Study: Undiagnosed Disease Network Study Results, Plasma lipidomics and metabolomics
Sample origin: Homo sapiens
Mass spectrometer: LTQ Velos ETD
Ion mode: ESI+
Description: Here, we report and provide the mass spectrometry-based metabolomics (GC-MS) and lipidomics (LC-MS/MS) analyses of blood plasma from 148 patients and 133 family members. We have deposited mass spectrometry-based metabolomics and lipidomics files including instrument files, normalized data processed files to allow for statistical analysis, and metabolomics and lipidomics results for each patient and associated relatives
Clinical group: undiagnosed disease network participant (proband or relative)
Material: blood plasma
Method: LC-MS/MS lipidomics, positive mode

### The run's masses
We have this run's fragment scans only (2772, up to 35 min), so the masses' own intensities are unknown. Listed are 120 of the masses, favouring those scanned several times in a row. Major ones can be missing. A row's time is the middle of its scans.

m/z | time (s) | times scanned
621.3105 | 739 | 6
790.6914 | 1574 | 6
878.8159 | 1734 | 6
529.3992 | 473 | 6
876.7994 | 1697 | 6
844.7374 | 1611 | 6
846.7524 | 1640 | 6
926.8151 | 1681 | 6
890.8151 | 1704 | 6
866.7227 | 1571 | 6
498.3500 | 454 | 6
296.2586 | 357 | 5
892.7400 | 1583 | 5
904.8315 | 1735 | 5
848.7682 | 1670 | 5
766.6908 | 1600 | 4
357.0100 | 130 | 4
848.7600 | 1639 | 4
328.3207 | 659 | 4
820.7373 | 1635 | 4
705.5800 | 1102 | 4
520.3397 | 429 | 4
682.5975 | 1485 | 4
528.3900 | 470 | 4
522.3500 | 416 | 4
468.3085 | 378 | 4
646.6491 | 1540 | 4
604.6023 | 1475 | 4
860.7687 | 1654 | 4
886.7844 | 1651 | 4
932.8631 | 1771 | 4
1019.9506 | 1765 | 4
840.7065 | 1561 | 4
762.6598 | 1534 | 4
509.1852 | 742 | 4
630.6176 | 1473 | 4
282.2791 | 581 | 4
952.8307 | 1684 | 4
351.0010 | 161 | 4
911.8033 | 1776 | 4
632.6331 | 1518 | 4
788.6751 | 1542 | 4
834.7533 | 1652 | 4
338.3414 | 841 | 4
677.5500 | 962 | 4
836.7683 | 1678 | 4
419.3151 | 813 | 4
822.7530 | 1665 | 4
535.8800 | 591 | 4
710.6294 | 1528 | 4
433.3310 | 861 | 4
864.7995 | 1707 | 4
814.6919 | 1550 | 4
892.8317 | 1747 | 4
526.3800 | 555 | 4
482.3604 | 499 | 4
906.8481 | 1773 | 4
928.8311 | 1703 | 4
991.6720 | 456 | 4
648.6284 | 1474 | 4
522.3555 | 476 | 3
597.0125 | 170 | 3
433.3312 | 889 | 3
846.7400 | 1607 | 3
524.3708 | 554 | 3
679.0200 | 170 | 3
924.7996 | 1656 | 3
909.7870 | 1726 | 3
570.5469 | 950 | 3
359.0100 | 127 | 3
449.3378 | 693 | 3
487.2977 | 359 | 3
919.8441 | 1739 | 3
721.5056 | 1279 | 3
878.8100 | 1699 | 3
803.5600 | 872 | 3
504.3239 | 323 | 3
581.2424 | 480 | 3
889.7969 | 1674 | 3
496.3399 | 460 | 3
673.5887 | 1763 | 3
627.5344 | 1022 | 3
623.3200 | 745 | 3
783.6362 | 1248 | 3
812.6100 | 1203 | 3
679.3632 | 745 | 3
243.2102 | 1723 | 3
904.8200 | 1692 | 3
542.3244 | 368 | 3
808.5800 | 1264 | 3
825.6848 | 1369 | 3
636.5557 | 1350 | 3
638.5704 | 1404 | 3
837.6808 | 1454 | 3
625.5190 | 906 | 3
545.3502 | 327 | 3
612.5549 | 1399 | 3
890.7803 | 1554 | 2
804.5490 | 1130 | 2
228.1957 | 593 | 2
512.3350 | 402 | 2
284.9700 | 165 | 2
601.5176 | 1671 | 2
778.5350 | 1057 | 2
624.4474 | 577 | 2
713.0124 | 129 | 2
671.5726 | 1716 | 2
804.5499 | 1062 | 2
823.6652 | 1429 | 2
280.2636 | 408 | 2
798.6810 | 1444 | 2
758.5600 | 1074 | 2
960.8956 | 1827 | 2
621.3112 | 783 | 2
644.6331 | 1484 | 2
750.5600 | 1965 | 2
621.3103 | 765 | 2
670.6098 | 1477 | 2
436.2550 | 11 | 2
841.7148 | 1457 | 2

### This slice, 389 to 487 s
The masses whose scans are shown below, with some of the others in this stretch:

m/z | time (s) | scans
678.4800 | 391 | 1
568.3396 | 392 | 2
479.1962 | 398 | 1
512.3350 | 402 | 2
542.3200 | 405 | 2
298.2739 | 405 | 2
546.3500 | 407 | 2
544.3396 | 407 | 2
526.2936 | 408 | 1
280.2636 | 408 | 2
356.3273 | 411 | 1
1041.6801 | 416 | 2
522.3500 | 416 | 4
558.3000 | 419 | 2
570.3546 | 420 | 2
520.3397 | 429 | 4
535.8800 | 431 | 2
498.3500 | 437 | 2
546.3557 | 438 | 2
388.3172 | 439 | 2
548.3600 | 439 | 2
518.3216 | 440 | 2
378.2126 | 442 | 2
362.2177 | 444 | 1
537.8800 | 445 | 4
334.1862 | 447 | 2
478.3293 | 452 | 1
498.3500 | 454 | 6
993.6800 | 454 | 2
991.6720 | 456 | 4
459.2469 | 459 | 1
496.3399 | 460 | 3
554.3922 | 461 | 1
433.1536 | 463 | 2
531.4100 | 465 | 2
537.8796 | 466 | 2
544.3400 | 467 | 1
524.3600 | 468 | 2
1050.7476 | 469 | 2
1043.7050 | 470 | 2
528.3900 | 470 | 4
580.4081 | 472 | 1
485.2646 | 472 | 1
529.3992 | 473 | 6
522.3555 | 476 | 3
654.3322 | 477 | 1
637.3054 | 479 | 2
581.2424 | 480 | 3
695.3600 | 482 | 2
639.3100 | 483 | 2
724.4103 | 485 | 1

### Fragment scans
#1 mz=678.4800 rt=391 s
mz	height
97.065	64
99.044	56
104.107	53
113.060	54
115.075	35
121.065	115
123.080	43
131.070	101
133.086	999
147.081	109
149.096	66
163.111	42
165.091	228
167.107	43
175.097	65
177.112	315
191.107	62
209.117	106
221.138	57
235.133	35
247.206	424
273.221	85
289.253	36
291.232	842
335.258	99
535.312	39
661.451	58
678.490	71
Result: Composition C35H68NO11+; not identified further. (p = 0.99).
Fragment ions: 661.451 = C35H65O11+ (loss of NH3); 335.258 = C21H35O3+; 291.232 = C19H31O2+; 273.221 = C19H29O+; 247.206 = C17H27O+; 221.138 = C10H21O5+; 209.117 = C12H17O3+; 191.107 = C12H15O2+; 177.112 = C8H17O4+; 175.097 = C8H15O4+; 167.107 = C10H15O2+; 165.091 = C10H13O2+; 163.111 = C11H15O+; 149.096 = C10H13O+; 147.081 = C10H11O+; 133.086 = C6H13O3+; 131.070 = C6H11O3+; 123.080 = C8H11O+; 121.065 = C8H9O+; 113.060 = C6H9O2+; 99.044 = C5H7O2+; 97.065 = C6H9O+

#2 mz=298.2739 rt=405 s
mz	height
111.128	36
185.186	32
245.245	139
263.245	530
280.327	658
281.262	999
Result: Best ion formula, uncertain: C18H36NO2+. Much of the strong signal is not assigned to this ion.

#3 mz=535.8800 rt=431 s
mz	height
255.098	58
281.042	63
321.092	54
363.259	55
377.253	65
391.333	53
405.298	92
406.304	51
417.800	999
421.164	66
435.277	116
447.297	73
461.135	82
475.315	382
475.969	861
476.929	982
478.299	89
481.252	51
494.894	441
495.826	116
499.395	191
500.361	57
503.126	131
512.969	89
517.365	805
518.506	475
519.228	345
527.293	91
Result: Likely inorganic or metal-containing ion. A better scan would help confirm this. (p = 0.78)

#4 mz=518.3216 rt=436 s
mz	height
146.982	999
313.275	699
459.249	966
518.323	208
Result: Tentatively the lipid LPC 16:0 (C24H50NO7P, [M+Na]+). (p = 0.64).
Fragment ions: 518.323 = C24H50NNaO7P+ precursor; 459.249 = C21H41NaO7P+ (loss of C3H9N); 313.275 = C19H37O3+; 146.982 = C2H5NaO4P+

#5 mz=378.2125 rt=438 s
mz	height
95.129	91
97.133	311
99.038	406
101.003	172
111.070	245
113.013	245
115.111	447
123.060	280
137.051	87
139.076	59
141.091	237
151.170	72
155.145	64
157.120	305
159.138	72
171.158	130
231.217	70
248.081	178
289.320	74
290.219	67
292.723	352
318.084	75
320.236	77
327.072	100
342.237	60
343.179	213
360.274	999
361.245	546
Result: Low-mass fragments fit 159.138 C9H19O2+, 141.091 C8H13O2+, 139.076 C8H11O2+. No confident formula. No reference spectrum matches.

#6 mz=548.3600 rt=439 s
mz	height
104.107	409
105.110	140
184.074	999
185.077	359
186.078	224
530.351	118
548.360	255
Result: Neutral losses: H2O to 530.351. Low-mass fragments fit 104.107 C5H14NO+. Possible markers: 104.107 (choline). No confident formula. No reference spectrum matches.

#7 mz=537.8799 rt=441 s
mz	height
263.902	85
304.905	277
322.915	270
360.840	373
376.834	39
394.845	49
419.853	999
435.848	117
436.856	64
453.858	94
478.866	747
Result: Likely inorganic or metal-containing ion. (p = 0.80)

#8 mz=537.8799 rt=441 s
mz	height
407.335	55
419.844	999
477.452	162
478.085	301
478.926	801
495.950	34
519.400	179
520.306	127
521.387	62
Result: Likely inorganic or metal-containing ion. A better scan would help confirm this. (p = 0.78)

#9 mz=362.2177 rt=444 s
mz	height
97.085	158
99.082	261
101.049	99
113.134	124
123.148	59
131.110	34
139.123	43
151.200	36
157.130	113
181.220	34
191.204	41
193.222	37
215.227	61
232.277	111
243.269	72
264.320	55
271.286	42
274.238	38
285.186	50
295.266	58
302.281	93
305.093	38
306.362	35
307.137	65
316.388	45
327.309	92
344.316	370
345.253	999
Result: Best ion formula, uncertain: C17H32NO7+. A better scan would help confirm this.

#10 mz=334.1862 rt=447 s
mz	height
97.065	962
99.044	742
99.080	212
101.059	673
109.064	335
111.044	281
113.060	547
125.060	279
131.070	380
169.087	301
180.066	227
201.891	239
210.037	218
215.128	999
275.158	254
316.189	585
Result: Composition C15H28NO7+; not identified further. A better scan would help confirm this. (p = 0.95).
Fragment ions: 215.128 = C11H19O4+; 180.066 = C9H10NO3+; 169.087 = C9H13O3+; 131.070 = C6H11O3+; 125.060 = C7H9O2+; 113.060 = C6H9O2+; 111.044 = C6H7O2+; 109.064 = C7H9O+; 101.059 = C5H9O2+; 99.080 = C6H11O+; 99.044 = C5H7O2+; 97.065 = C6H9O+

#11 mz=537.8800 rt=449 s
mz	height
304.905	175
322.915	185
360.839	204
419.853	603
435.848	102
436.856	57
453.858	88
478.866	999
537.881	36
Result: Likely inorganic or metal-containing ion. (p = 0.80)

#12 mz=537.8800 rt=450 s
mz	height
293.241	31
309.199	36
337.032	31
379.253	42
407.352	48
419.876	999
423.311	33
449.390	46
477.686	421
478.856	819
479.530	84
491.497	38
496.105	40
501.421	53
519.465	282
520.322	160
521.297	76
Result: Likely inorganic or metal-containing ion. A better scan would help confirm this. (p = 0.76)

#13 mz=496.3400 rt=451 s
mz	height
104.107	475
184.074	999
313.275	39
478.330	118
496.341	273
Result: Lipid: LPC 16:0 (C24H50NO7P, [M+H]+). Branching and the place of the chain on the backbone are not determined.
Fragment ions: 496.341 = C24H51NO7P+ precursor; 478.330 = C24H49NO6P+ (loss of H2O); 184.074 = C5H15NO4P+; 104.107 = C5H14NO+

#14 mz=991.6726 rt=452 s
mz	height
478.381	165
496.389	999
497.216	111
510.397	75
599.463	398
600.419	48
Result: Appears at about the same time as scan 13, and the two masses fit one molecule, C24H50NO7P, as [M+H]+ there and [2M+H]+ here. So this ion is probably C48H101N2O14P2+.
Fragment ions: 496.389 = C29H55NO3P+

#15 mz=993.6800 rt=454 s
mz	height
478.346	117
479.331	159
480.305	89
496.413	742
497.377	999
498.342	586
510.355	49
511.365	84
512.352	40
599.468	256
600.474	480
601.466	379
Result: Best ion formula, uncertain: C48H101N2O14P2+. What was isolated is the M+2 isotope of that ion. (p = 0.55)

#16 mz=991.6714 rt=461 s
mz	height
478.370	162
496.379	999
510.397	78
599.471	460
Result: Appears at about the same time as scan 13, and together they fit one molecule, C24H50NO7P, as [M+H]+ there and [2M+H]+ here. The ion is then C48H101N2O14P2+.
Fragment ions: 599.471 = C30H69N2O5P2+; 496.379 = C32H50NO3+

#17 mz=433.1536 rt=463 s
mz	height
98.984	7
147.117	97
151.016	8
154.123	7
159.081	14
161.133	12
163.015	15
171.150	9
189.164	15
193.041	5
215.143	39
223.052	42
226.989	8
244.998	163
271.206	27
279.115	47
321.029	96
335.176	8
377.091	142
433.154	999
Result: Neutral losses: C4H8 to 377.091. Low-mass fragments fit 171.150 C9H19N2O+, 161.133 C12H17+, 147.117 C11H15+. Tentative formulas, best first: C24H27NaO4P+ 0.26. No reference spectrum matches.

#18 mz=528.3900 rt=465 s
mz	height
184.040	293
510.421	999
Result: Best ion formula, uncertain: C29H54NO7+. A better scan would help confirm this. Much of the strong signal is not assigned to this ion.

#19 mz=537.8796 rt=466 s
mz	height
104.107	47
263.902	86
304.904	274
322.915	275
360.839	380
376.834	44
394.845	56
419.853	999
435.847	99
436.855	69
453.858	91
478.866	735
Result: Likely inorganic or metal-containing ion. (p = 0.80)

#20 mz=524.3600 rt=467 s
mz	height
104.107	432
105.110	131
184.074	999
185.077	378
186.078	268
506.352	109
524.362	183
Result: Best ion formula, uncertain: C26H53NO7P+. What was isolated is the M+2 isotope of that ion. (p = 0.77)

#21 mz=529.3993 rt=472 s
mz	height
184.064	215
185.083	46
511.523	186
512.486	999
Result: Best ion formula, uncertain: C32H53N2O4+. Much of the strong signal is not assigned to this ion.

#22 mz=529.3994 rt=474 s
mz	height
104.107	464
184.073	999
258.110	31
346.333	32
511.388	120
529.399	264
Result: Neutral losses: H2O to 511.388. Low-mass fragments fit 104.107 C5H14NO+. Possible markers: 104.107 (choline). Tentative formulas, best first: C25H58N2O7P+ 0.14. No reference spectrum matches.

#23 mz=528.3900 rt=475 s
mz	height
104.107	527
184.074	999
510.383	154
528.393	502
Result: Low-mass fragments fit 104.107 C5H14NO+. Possible markers: 104.107 (choline). No confident formula. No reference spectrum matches.

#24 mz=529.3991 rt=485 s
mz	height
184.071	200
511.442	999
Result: Best ion formula, uncertain: C32H53N2O4+. A better scan would help confirm this. Much of the strong signal is not assigned to this ion.

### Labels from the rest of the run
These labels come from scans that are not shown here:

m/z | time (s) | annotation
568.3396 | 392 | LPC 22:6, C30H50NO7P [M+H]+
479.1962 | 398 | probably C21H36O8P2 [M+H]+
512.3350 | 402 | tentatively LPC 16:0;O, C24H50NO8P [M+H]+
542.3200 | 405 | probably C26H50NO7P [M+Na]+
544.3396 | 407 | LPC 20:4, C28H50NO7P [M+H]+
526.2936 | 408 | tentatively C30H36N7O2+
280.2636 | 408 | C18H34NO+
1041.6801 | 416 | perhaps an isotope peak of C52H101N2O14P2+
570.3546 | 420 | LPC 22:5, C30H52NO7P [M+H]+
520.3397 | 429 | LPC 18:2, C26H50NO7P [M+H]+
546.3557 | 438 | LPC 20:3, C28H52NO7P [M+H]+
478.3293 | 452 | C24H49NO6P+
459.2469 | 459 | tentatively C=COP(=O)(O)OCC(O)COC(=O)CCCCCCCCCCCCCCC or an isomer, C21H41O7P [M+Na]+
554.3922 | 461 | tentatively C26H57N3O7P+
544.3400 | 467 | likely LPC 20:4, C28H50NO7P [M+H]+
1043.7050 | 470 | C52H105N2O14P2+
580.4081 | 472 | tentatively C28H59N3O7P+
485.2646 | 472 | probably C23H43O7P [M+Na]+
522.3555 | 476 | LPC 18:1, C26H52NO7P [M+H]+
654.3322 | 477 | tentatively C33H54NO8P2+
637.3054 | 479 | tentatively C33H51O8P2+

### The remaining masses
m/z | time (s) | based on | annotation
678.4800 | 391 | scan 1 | C35H68NO11+
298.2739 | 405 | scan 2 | tentatively C18H36NO2+ (the spectrum may be mixed)
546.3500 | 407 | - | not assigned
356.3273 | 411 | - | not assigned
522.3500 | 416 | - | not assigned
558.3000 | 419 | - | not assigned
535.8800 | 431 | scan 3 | probably an inorganic or metal-containing ion
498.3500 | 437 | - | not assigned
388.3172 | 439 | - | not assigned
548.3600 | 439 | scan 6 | not assigned
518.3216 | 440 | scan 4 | tentatively LPC 16:0, C24H50NO7P [M+Na]+
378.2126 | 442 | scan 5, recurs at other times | not assigned (perhaps background, or a peak's tail)
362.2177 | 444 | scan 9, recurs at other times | tentatively C17H32NO7+ (perhaps background, or a peak's tail)
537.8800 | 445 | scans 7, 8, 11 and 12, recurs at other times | probably an inorganic or metal-containing ion (perhaps background, or a peak's tail)
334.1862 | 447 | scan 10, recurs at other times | probably C15H28NO7+ (perhaps background, or a peak's tail)
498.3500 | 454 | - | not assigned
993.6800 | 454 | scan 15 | perhaps an isotope peak of C48H101N2O14P2+
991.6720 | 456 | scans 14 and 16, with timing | probably [2M+H]+ of the molecule that gives 496.3399 (LPC 16:0)
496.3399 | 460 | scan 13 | LPC 16:0, C24H50NO7P [M+H]+
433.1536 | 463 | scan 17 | not assigned
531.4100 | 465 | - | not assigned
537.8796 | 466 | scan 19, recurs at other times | probably an inorganic or metal-containing ion (perhaps background, or a peak's tail)
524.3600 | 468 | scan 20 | perhaps an isotope peak of C26H53NO7P+
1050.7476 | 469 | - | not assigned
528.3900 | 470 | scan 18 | tentatively C29H54NO7+ (the spectrum may be mixed)
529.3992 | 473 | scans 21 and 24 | tentatively C32H53N2O4+ (the spectrum may be mixed)
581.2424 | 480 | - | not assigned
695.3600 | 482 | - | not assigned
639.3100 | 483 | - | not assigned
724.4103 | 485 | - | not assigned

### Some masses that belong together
- At 460 s, 2 masses probably come from one molecule, LPC 16:0 (C24H50NO7P): 496.3399 [M+H]+ and 991.6720 [2M+H]+.